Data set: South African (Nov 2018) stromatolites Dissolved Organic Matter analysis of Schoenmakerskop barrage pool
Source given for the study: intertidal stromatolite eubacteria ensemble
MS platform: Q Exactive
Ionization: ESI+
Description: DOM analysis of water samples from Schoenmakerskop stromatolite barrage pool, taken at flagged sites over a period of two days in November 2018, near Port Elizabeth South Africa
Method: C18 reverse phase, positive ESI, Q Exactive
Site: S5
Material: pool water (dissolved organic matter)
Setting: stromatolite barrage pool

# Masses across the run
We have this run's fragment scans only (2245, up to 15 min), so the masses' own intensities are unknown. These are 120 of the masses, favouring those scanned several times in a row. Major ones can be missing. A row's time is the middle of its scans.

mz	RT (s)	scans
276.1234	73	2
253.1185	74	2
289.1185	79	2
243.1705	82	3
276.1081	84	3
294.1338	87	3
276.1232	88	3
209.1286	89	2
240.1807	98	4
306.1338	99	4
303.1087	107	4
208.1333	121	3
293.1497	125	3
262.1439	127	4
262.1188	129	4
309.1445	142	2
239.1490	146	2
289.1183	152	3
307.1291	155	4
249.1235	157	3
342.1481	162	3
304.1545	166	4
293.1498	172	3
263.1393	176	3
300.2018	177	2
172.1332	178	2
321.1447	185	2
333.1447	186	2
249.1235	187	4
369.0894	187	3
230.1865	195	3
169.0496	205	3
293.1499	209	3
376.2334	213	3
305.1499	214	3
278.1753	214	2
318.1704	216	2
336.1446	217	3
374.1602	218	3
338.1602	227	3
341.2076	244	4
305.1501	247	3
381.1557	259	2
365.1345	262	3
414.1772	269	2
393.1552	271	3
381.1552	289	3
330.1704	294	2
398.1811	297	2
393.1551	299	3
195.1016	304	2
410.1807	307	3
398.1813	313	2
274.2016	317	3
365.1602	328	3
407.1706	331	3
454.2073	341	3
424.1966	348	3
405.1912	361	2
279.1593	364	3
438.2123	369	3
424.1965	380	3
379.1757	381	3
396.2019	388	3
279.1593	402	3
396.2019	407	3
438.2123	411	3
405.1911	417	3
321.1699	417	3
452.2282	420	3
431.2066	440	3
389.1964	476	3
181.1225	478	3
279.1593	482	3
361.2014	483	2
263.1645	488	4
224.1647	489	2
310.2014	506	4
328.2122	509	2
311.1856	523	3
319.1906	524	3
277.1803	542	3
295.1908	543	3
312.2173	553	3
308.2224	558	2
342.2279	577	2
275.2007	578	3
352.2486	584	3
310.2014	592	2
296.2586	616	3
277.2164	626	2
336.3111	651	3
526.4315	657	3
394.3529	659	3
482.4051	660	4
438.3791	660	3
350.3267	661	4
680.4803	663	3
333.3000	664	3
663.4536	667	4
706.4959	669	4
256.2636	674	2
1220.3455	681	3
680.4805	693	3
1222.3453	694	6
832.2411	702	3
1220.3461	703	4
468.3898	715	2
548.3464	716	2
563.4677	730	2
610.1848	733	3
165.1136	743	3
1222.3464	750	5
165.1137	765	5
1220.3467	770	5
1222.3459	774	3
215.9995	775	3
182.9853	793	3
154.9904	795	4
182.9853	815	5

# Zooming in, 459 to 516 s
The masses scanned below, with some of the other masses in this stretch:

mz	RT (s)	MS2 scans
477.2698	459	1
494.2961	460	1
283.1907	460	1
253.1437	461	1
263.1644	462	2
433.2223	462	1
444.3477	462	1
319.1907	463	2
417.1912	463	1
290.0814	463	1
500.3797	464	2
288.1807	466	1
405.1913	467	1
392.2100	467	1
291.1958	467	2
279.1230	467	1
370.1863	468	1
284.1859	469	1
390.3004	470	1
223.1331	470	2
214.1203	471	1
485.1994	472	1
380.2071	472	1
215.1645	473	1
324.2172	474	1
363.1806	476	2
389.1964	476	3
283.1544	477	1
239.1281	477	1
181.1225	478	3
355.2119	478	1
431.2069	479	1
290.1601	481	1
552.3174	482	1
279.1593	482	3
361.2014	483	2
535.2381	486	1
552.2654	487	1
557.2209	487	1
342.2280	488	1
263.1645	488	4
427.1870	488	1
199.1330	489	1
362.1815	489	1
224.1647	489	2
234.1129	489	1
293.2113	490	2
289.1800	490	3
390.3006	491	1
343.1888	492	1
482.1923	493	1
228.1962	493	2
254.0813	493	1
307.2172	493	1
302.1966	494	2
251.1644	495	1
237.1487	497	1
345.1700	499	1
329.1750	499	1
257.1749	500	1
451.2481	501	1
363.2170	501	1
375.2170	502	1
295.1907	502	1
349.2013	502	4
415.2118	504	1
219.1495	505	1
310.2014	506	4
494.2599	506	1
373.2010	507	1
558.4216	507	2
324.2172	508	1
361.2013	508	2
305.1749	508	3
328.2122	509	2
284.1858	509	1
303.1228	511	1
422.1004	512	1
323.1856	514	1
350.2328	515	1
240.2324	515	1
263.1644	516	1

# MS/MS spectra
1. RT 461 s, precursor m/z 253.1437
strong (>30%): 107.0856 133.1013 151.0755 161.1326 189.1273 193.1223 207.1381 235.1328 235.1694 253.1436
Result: C14H21O4+; most likely C14H20O4 as [M+H]+. No structure assigned. Estimated probability 0.76.
Annotated peaks:
253.1436 precursor
235.1328 C14H19O3+ (H2O lost)
207.1381 C13H19O2+ (CH2O2 lost)
193.1223 C12H17O2+ (C2H4O2 lost)
189.1273 C13H17O+ (CH2O2 + H2O lost)
161.1326 C12H17+ (C2H4O4 lost)
151.0755 C9H11O2+ (C5H10O2 lost)
107.0856 C8H11+ (C6H10O4 lost)

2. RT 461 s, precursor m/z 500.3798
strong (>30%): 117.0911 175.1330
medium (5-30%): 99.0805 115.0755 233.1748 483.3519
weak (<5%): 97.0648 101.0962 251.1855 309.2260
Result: Likely PPG (8), CC(O)COC(C)COC(C)COC(C)COC(C)COC(C)COC(C)COC(C)CO (C24H50O9, [M+NH4]+). Estimated probability 0.75. Likely class: Organooxygen compounds.
Annotated peaks:
483.3519 C24H51O9+ (NH3 lost)
233.1748 C12H25O4+
175.1330 C9H19O3+
117.0911 C6H13O2+
115.0755 C6H11O2+
99.0805 C6H11O+
Possible structures for C24H50O9 [M+NH4]+ (probability):
PPG (8), CC(O)COC(C)COC(C)COC(C)COC(C)COC(C)COC(C)COC(C)CO (75%)
OCCCOCCCOCCCOCCCOCCCOCCCOCCCOCCCO (5%)
CC(O)COC(C)COC(C)COC(C)COCC(C)OCC(C)OCC(C)OCC(C)O (4%)
none of these (16%)

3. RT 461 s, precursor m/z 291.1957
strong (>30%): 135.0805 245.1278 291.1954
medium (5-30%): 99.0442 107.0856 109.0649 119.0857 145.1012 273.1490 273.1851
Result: C18H27O3+; most likely C18H26O3 as [M+H]+. No structure assigned. Estimated probability 0.73.
Annotated peaks:
291.1954 precursor
273.1851 C18H25O2+ (H2O lost)
145.1012 C11H13+ (C7H14O3 lost)
119.0857 C9H11+ (C9H16O3 lost)
109.0649 C7H9O+ (C11H18O2 lost)
107.0856 C8H11+ (C10H16O3 lost)
99.0442 C5H7O2+ (C13H20O lost)
Possible structures for C18H26O3 [M+H]+ (probability):
15,16-bisnor-13-oxo-8(17),11Elabdadien-19-oic acid, C=C1CCC2C(C)(C(=O)O)CCCC2(C)C1C=CC(C)=O (9%)
CC(=O)C=CC=C(C)C=CC12OC1(C)CC(O)CC2(C)C (in silico) (4%)
none of these (87%)

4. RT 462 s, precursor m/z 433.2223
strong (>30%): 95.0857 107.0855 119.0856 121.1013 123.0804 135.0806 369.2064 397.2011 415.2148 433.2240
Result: Composition C24H33O7+; not identified further. Estimated probability 1.00.
Annotated peaks:
433.2240 precursor
397.2011 C24H29O5+ (2 H2O lost)
369.2064 C23H29O4+ (CH2O2 + H2O lost)
119.0856 C9H11+
107.0855 C8H11+
95.0857 C7H11+

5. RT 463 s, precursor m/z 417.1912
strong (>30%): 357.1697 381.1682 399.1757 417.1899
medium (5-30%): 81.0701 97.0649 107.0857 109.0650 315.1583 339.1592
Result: Composition C23H29O7+; not identified further. Estimated probability 1.00.
Annotated peaks:
417.1899 precursor
357.1697 C21H25O5+ (C2H4O2 lost)
339.1592 C21H23O4+ (C2H6O3 lost)
315.1583 C19H23O4+ (C4H6O3 lost)
109.0650 C7H9O+
107.0857 C8H11+
97.0649 C6H9O+
81.0701 C6H9+

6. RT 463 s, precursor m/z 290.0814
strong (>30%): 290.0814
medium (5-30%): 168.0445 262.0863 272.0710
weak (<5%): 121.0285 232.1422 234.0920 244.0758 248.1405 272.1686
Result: Best ion formula, uncertain: C18H12NO3+. A better scan would help confirm this. Estimated probability 0.89.
Annotated peaks:
290.0814 precursor
272.0710 C18H10NO2+ (H2O lost)
262.0863 C17H12NO2+ (CO lost)
244.0758 C17H10NO+ (CH2O2 lost)
234.0920 C16H12NO+ (C2O2 lost)
168.0445 C11H6NO+ (C7H6O2 lost)
121.0285 C7H5O2+ (C11H7NO lost)

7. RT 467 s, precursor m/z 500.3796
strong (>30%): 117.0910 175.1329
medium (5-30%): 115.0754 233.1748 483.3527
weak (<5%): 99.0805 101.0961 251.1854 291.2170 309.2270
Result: Likely PPG (8), CC(O)COC(C)COC(C)COC(C)COC(C)COC(C)COC(C)COC(C)CO (C24H50O9, [M+NH4]+). Estimated probability 0.76. Likely class: Organooxygen compounds.
Annotated peaks:
483.3527 C24H51O9+ (NH3 lost)
233.1748 C12H25O4+
175.1329 C9H19O3+
117.0910 C6H13O2+
115.0754 C6H11O2+
99.0805 C6H11O+
Possible structures for C24H50O9 [M+NH4]+ (probability):
PPG (8), CC(O)COC(C)COC(C)COC(C)COC(C)COC(C)COC(C)COC(C)CO (76%)
OCCCOCCCOCCCOCCCOCCCOCCCOCCCOCCCO (5%)
CC(O)COC(C)COC(C)COC(C)COCC(C)OCC(C)OCC(C)OCC(C)O (4%)
none of these (15%)

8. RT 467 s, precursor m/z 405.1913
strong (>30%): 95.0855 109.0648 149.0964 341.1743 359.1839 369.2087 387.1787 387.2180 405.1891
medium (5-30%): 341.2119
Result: C22H29O7+; most likely C22H28O7 as [M+H]+. No structure assigned. Estimated probability 0.88.
Annotated peaks:
405.1891 precursor
341.1743 C21H25O4+ (CH2O2 + H2O lost)
149.0964 C10H13O+
109.0648 C7H9O+
95.0855 C7H11+

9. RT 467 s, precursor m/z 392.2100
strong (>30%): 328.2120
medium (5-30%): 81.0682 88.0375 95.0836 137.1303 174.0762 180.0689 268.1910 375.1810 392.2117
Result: C18H34NO6S+; most likely C18H33NO6S as [M+H]+. No structure assigned. Estimated probability 0.84. Likely class: Carboxylic acids and derivatives. A better scan would help confirm this.
Annotated peaks:
392.2117 precursor
328.2120 C17H30NO5+ (CH4OS lost)
268.1910 C15H26NO3+ (C3H8O3S lost)
180.0689 C6H14NO3S+
174.0762 C7H12NO4+

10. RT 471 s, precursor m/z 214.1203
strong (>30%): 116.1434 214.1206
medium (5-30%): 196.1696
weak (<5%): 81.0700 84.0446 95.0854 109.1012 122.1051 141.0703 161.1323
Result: Composition C12H17NNaO+; not identified further. This ion alone may not settle the call.

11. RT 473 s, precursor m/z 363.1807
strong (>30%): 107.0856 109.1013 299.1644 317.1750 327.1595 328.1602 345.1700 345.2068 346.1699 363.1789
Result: C20H27O6+; most likely C20H26O6 as [M+H]+. No structure assigned. Estimated probability 0.90.
Annotated peaks:
363.1789 precursor
345.1700 C20H25O5+ (H2O lost)
327.1595 C20H23O4+ (2 H2O lost)
317.1750 C19H25O4+ (CH2O2 lost)
299.1644 C19H23O3+ (CH2O2 + H2O lost)
109.1013 C8H13+
107.0856 C8H11+

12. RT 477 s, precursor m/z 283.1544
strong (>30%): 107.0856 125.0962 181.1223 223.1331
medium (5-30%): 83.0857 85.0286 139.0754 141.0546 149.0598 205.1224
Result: C15H23O5+; most likely C15H22O5 as [M+H]+. No structure assigned. Estimated probability 0.89.
Annotated peaks:
223.1331 C13H19O3+ (C2H4O2 lost)
205.1224 C13H17O2+ (C2H6O3 lost)
181.1223 C11H17O2+ (C4H6O3 lost)
149.0598 C9H9O2+ (C6H14O3 lost)
141.0546 C7H9O3+ (C8H14O2 lost)
139.0754 C8H11O2+ (C7H12O3 lost)
125.0962 C8H13O+ (C7H10O4 lost)
107.0856 C8H11+ (C7H12O5 lost)
85.0286 C4H5O2+ (C11H18O3 lost)
83.0857 C6H11+

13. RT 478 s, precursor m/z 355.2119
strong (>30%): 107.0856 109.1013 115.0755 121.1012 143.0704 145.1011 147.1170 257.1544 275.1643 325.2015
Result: C19H31O6+; most likely C19H30O6 as [M+H]+. No structure assigned. Estimated probability 0.78.
Annotated peaks:
325.2015 C18H29O5+ (CH2O lost)
275.1643 C17H23O3+
257.1544 C17H21O2+
147.1170 C11H15+
145.1011 C11H13+
143.0704 C7H11O3+
115.0755 C6H11O2+
109.1013 C8H13+
107.0856 C8H11+

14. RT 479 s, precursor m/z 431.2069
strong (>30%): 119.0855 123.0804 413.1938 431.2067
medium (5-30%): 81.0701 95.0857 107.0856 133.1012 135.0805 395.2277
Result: Composition C24H31O7+; not identified further. Estimated probability 0.97.
Annotated peaks:
431.2067 precursor
119.0855 C9H11+
107.0856 C8H11+
95.0857 C7H11+
81.0701 C6H9+

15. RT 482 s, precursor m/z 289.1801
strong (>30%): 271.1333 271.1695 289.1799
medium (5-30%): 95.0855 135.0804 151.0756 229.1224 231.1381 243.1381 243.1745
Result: Composition C18H25O3+; not identified further. Estimated probability 1.00.
Annotated peaks:
289.1799 precursor
271.1695 C18H23O2+ (H2O lost)
243.1745 C17H23O+ (CH2O2 lost)
243.1381 C16H19O2+ (C2H6O lost)
231.1381 C15H19O2+ (C3H6O lost)
229.1224 C15H17O2+ (C3H8O lost)
151.0756 C9H11O2+ (C9H14O lost)
95.0855 C7H11+ (C11H14O3 lost)

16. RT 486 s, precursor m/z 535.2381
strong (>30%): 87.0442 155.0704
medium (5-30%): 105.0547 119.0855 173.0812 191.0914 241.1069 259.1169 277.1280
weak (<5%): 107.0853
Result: Likely CC(O)CC(=O)OC(C)CC(=O)OC(C)CC(=O)OC(C)CC(=O)OC(C)CC(=O)OC(C)CC(=O)O (C24H38O13, [M+H]+). Estimated probability 0.72. Likely class: Carboxylic acids and derivatives.
Annotated peaks:
277.1280 C12H21O7+
259.1169 C12H19O6+
241.1069 C12H17O5+
191.0914 C8H15O5+
173.0812 C8H13O4+
155.0704 C8H11O3+
119.0855 C9H11+
107.0853 C8H11+
105.0547 C4H9O3+
87.0442 C4H7O2+
Possible structures for C24H38O13 [M+H]+ (probability):
CC(O)CC(=O)OC(C)CC(=O)OC(C)CC(=O)OC(C)CC(=O)OC(C)CC(=O)OC(C)CC(=O)O (72%)
none of these (28%)

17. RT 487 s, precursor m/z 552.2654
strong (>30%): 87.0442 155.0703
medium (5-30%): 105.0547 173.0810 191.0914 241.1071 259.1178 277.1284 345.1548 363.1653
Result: Comes out with scan 16, and together they fit one molecule, C24H38O13, as [M+H]+ there and [M+NH4]+ here. Likely CC(O)CC(=O)OC(C)CC(=O)OC(C)CC(=O)OC(C)CC(=O)OC(C)CC(=O)OC(C)CC(=O)O (C24H38O13, [M+NH4]+). Estimated probability 0.76. Likely class: Carboxylic acids and derivatives.
Annotated peaks:
363.1653 C16H27O9+ (C8H15NO4 lost)
345.1548 C16H25O8+
277.1284 C12H21O7+
259.1178 C12H19O6+
241.1071 C12H17O5+
191.0914 C8H15O5+
173.0810 C8H13O4+
155.0703 C8H11O3+
105.0547 C4H9O3+
87.0442 C4H7O2+
Possible structures for C24H38O13 [M+NH4]+ (probability):
CC(O)CC(=O)OC(C)CC(=O)OC(C)CC(=O)OC(C)CC(=O)OC(C)CC(=O)OC(C)CC(=O)O (76%)
none of these (24%)

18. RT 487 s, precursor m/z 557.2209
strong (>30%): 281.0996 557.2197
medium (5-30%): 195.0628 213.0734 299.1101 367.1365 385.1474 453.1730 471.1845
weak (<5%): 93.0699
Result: Appears at about the same time as scan 16, and the two masses fit one molecule, C24H38O13, as [M+H]+ there and [M+Na]+ here. Likely CC(O)CC(=O)OC(C)CC(=O)OC(C)CC(=O)OC(C)CC(=O)OC(C)CC(=O)OC(C)CC(=O)O (C24H38O13, [M+Na]+). Estimated probability 0.78.
Annotated peaks:
557.2197 precursor
453.1730 C20H30NaO10+ (C4H8O3 lost)
385.1474 C16H26NaO9+ (C8H12O4 lost)
367.1365 C16H24NaO8+ (C8H14O5 lost)
299.1101 C12H20NaO7+
281.0996 C12H18NaO6+
213.0734 C8H14NaO5+
195.0628 C8H12NaO4+
Possible structures for C24H38O13 [M+Na]+ (probability):
CC(O)CC(=O)OC(C)CC(=O)OC(C)CC(=O)OC(C)CC(=O)OC(C)CC(=O)OC(C)CC(=O)O (78%)
none of these (22%)

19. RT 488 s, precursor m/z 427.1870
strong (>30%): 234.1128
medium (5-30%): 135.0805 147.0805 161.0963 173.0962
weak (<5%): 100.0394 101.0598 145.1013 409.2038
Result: [M+H]+ of C23H26N2O6; best candidate, uncertain: CC(C)(c1ccc(OCC2CNC(=O)O2)cc1)c1ccc(OCC2CNC(=O)O2)cc1. Estimated probability 0.55.
Annotated peaks:
234.1128 C13H16NO3+ (C10H11NO3 lost)
173.0962 C12H13O+
161.0963 C11H13O+
147.0805 C10H11O+
145.1013 C11H13+
Possible structures for C23H26N2O6 [M+H]+ (probability):
CC(C)(c1ccc(OCC2CNC(=O)O2)cc1)c1ccc(OCC2CNC(=O)O2)cc1 (55%)
none of these (45%)

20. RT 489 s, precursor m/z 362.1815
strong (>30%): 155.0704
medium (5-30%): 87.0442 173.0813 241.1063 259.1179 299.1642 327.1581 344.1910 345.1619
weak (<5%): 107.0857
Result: [M+NH4]+ of C16H24O8; best candidate, uncertain: CC1CC(=O)OC(C)CC(=O)OC(C)CC(=O)OC(C)CC(=O)O1. Estimated probability 0.52.
Annotated peaks:
259.1179 C12H19O6+ (C4H9NO2 lost)
241.1063 C12H17O5+ (C4H11NO3 lost)
173.0813 C8H13O4+ (C8H15NO4 lost)
155.0704 C8H11O3+
87.0442 C4H7O2+
Possible structures for C16H24O8 [M+NH4]+ (probability):
CC1CC(=O)OC(C)CC(=O)OC(C)CC(=O)OC(C)CC(=O)O1 (52%)
none of these (48%)

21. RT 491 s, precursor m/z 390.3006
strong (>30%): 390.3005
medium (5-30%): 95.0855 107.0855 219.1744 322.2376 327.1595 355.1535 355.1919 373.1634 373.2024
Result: Best ion formula, uncertain: C24H40NO3+. Estimated probability 0.79.
Annotated peaks:
390.3005 precursor
322.2376 C19H32NO3+ (C5H8 lost)
219.1744 C15H23O+ (C9H17NO2 lost)
107.0855 C8H11+
95.0855 C7H11+

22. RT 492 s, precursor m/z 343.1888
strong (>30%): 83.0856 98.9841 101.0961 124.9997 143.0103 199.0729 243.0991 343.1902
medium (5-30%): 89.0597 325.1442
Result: [M+H]+ of C14H31O7P; best candidate, uncertain: bis(2-butoxyethyl) 2-hydroxyethyl phosphate, CCCCOCCOP(=O)(OCCO)OCCOCCCC. Estimated probability 0.61. Likely class: Organic phosphoric acids and derivatives.
Annotated peaks:
343.1902 precursor
243.0991 C8H20O6P+ (C6H12O lost)
199.0729 C6H16O5P+ (C8H16O2 lost)
143.0103 C2H8O5P+
124.9997 C2H6O4P+
101.0961 C6H13O+
98.9841 H4O4P+
89.0597 C4H9O2+
83.0856 C6H11+
Possible structures for C14H31O7P [M+H]+ (probability):
bis(2-butoxyethyl) 2-hydroxyethyl phosphate, CCCCOCCOP(=O)(OCCO)OCCOCCCC (61%)
CCCCOCCOCCOP(=O)(O)OCCOCCCC (in silico) (5%)
none of these (34%)

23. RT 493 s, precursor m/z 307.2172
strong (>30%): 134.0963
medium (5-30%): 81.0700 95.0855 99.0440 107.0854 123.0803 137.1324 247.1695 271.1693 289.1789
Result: Low-mass fragments fit 137.1324 C10H17+, 134.0963 C9H12N+, 107.0854 C8H11+, 99.0440 C5H7O2+, 95.0855 C7H11+, 81.0700 C6H9+. Tentative formulas, best first: C21H27N2+ 0.30.

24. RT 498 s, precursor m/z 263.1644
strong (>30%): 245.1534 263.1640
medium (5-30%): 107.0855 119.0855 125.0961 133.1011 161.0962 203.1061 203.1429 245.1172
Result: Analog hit: parthenolide | C=C1C(=O)OC2C1CCC(C)=CCCC1(C)OC21 | [M+H]+ | delta +14.0157 | +CH2. Ion C16H23O3+, neutral C16H22O3. The link is tentative.
Annotated peaks:
263.1640 precursor
245.1534 C16H21O2+ (H2O lost)
203.1429 C14H19O+ (C2H4O2 lost)
203.1061 C13H15O2+ (C3H8O lost)
161.0962 C11H13O+ (C5H10O2 lost)
119.0855 C9H11+ (C7H12O3 lost)
107.0855 C8H11+ (C8H12O3 lost)

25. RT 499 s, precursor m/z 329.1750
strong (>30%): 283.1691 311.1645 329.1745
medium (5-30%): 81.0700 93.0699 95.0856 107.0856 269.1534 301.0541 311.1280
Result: Composition C20H25O4+; not identified further. Estimated probability 1.00.
Annotated peaks:
329.1745 precursor
311.1645 C20H23O3+ (H2O lost)
283.1691 C19H23O2+ (CH2O2 lost)
269.1534 C18H21O2+ (C2H4O2 lost)
107.0856 C8H11+
95.0856 C7H11+
93.0699 C7H9+
81.0700 C6H9+

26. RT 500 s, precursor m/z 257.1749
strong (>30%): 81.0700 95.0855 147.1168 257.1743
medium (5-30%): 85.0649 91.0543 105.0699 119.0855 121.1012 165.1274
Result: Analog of FA 12:2;O2; mass difference +28.0313, +C2H4. Formula C14H24O4, [M+H]+. The scaffold is a hypothesis.
Annotated peaks:
257.1743 precursor
165.1274 C11H17O+ (C3H8O3 lost)
147.1168 C11H15+
119.0855 C9H11+
105.0699 C8H9+
95.0855 C7H11+ (C7H14O4 lost)
91.0543 C7H7+
85.0649 C5H9O+ (C9H16O3 lost)
81.0700 C6H9+ (C8H16O4 lost)

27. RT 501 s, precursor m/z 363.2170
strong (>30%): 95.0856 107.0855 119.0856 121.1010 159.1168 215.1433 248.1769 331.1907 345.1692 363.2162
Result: Composition C21H31O5+; not identified further. Estimated probability 0.99.
Annotated peaks:
363.2162 precursor
331.1907 C20H27O4+ (CH4O lost)
248.1769 C16H24O2+•
215.1433 C15H19O+ (C6H12O4 lost)
159.1168 C12H15+
119.0856 C9H11+
107.0855 C8H11+
95.0856 C7H11+

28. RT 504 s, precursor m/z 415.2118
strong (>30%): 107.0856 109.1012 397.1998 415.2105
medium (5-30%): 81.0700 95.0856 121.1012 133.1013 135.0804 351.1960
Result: Composition C24H31O6+; not identified further. Estimated probability 1.00.
Annotated peaks:
415.2105 precursor
397.1998 C24H29O5+ (H2O lost)
351.1960 C23H27O3+ (CH2O2 + H2O lost)
109.1012 C8H13+
107.0856 C8H11+
95.0856 C7H11+
81.0700 C6H9+

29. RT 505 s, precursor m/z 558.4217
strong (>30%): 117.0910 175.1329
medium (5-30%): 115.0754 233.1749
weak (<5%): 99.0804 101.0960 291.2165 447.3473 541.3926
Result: [M+NH4]+ of C27H56O10; best candidate, uncertain: PPG (9), CC(O)COC(C)COC(C)COC(C)COC(C)COC(C)COC(C)COC(C)COC(C)CO. Estimated probability 0.67. Likely class: Organooxygen compounds.
Annotated peaks:
233.1749 C12H25O4+
175.1329 C9H19O3+
117.0910 C6H13O2+
115.0754 C6H11O2+
99.0804 C6H11O+
Possible structures for C27H56O10 [M+NH4]+ (probability):
PPG (9), CC(O)COC(C)COC(C)COC(C)COC(C)COC(C)COC(C)COC(C)COC(C)CO (67%)
none of these (33%)

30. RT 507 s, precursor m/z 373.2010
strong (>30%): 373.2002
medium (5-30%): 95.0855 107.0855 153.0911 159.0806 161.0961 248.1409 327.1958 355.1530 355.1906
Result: Composition C22H29O5+; not identified further. Estimated probability 1.00.
Annotated peaks:
373.2002 precursor
355.1906 C22H27O4+ (H2O lost)
327.1958 C21H27O3+ (CH2O2 lost)
248.1409 C15H20O3+•
161.0961 C11H13O+
159.0806 C11H11O+
153.0911 C9H13O2+
107.0855 C8H11+
95.0855 C7H11+

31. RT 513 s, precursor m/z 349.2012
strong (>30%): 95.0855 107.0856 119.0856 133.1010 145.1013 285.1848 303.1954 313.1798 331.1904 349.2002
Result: C20H29O5+; most likely C20H28O5 as [M+H]+. No structure assigned. Estimated probability 0.88.
Annotated peaks:
349.2002 precursor
331.1904 C20H27O4+ (H2O lost)
313.1798 C20H25O3+ (2 H2O lost)
303.1954 C19H27O3+ (CH2O2 lost)
285.1848 C19H25O2+ (CH2O2 + H2O lost)
145.1013 C11H13+
119.0856 C9H11+
107.0856 C8H11+
95.0855 C7H11+

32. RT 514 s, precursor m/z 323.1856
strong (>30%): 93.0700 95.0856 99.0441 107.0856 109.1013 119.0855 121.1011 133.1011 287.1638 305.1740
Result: Best ion formula, uncertain: C18H27O5+. Estimated probability 0.82.
Annotated peaks:
305.1740 C18H25O4+ (H2O lost)
287.1638 C18H23O3+ (2 H2O lost)
119.0855 C9H11+
109.1013 C8H13+
107.0856 C8H11+
99.0441 C5H7O2+
95.0856 C7H11+
93.0700 C7H9+

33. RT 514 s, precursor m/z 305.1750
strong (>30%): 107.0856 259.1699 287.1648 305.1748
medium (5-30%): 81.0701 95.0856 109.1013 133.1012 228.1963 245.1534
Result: Composition C18H25O4+; not identified further. Estimated probability 1.00.
Annotated peaks:
305.1748 precursor
287.1648 C18H23O3+ (H2O lost)
259.1699 C17H23O2+ (CH2O2 lost)
245.1534 C16H21O2+ (C2H4O2 lost)
109.1013 C8H13+ (C10H12O4 lost)
107.0856 C8H11+ (C10H14O4 lost)
95.0856 C7H11+
81.0701 C6H9+

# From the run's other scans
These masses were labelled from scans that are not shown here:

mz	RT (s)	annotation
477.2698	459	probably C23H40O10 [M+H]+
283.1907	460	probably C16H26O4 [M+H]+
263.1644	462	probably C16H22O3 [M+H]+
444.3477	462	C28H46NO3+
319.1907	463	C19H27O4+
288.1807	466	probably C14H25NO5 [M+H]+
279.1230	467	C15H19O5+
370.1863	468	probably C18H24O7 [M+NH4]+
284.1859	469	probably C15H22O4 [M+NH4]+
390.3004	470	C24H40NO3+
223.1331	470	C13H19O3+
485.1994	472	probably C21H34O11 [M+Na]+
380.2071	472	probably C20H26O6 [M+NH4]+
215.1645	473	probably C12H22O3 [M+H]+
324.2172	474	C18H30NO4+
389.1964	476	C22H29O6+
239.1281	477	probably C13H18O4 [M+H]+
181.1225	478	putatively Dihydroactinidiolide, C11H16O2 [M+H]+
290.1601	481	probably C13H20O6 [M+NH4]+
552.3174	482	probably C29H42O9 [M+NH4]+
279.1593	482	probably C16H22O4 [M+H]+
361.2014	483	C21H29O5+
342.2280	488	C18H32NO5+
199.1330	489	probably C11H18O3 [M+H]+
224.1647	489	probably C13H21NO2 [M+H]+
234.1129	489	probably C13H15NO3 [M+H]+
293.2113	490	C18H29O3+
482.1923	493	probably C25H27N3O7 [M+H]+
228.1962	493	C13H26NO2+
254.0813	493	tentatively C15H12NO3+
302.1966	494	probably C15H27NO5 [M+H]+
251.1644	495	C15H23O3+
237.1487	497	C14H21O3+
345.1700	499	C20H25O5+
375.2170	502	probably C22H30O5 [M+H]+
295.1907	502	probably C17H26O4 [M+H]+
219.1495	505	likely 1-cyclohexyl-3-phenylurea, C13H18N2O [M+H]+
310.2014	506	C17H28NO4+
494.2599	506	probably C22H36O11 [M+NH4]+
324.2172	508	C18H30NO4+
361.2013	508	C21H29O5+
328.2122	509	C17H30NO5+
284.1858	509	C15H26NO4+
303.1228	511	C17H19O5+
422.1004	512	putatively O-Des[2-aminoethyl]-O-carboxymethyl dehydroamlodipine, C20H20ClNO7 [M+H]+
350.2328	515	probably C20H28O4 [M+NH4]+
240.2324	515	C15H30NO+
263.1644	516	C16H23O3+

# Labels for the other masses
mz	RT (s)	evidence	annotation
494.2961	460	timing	probably [M+NH4]+ of the molecule that gives 477.2698 (C23H40O10)
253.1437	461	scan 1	probably C14H20O4 [M+H]+
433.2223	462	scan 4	C24H33O7+
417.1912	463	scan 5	C23H29O7+
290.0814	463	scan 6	tentatively C18H12NO3+
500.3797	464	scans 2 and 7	likely PPG (8), C24H50O9 [M+NH4]+, usually a lab contaminant
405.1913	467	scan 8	probably C22H28O7 [M+H]+
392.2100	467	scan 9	probably C18H33NO6S [M+H]+
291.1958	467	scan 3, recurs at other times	probably C18H26O3 [M+H]+ (perhaps background, or a peak's tail)
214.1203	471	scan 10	probably C12H17NNaO+
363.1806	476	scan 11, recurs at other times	probably C20H26O6 [M+H]+ (perhaps background, or a peak's tail)
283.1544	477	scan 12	probably C15H22O5 [M+H]+
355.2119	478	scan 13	probably C19H30O6 [M+H]+
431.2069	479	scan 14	C24H31O7+
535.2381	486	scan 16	likely CC(O)CC(=O)OC(C)CC(=O)OC(C)CC(=O)OC(C)CC(=O)OC(C)CC(=O)OC(C)CC(=O)O, C24H38O13 [M+H]+, usually a lab contaminant
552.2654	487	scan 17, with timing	probably [M+NH4]+ of the molecule that gives 535.2381 (C24H38O13), usually a lab contaminant
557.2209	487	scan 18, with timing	probably [M+Na]+ of the molecule that gives 535.2381 (C24H38O13), usually a lab contaminant
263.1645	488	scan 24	probably C16H22O3 [M+H]+
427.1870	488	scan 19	tentatively CC(C)(c1ccc(OCC2CNC(=O)O2)cc1)c1ccc(OCC2CNC(=O)O2)cc1, C23H26N2O6 [M+H]+, usually a lab contaminant
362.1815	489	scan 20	tentatively CC1CC(=O)OC(C)CC(=O)OC(C)CC(=O)OC(C)CC(=O)O1, C16H24O8 [M+NH4]+
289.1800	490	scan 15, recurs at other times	C18H25O3+ (perhaps background, or a peak's tail)
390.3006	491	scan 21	tentatively C24H40NO3+
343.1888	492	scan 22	tentatively bis(2-butoxyethyl) 2-hydroxyethyl phosphate, C14H31O7P [M+H]+, usually a lab contaminant
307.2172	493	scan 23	unlabelled
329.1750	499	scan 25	C20H25O4+
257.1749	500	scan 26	probably C14H24O4 [M+H]+
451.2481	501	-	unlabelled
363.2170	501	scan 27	C21H31O5+
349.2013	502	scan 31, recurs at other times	probably C20H28O5 [M+H]+ (perhaps background, or a peak's tail)
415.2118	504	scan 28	C24H31O6+
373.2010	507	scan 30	C22H29O5+
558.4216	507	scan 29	tentatively PPG (9), C27H56O10 [M+NH4]+, usually a lab contaminant
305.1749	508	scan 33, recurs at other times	C18H25O4+ (perhaps background, or a peak's tail)
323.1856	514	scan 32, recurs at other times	tentatively C18H27O5+ (perhaps background, or a peak's tail)

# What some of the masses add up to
- At 459 s, 2 masses probably come from one molecule, C23H40O10: 477.2698 [M+H]+ and 494.2961 [M+NH4]+.
- At 486 s, 3 masses probably come from one molecule, likely CC(O)CC(=O)OC(C)CC(=O)OC(C)CC(=O)OC(C)CC(=O)OC(C)CC(=O)OC(C)CC(=O)O (C24H38O13), usually a lab contaminant: 535.2381 [M+H]+, 557.2209 [M+Na]+ and 552.2654 [M+NH4]+.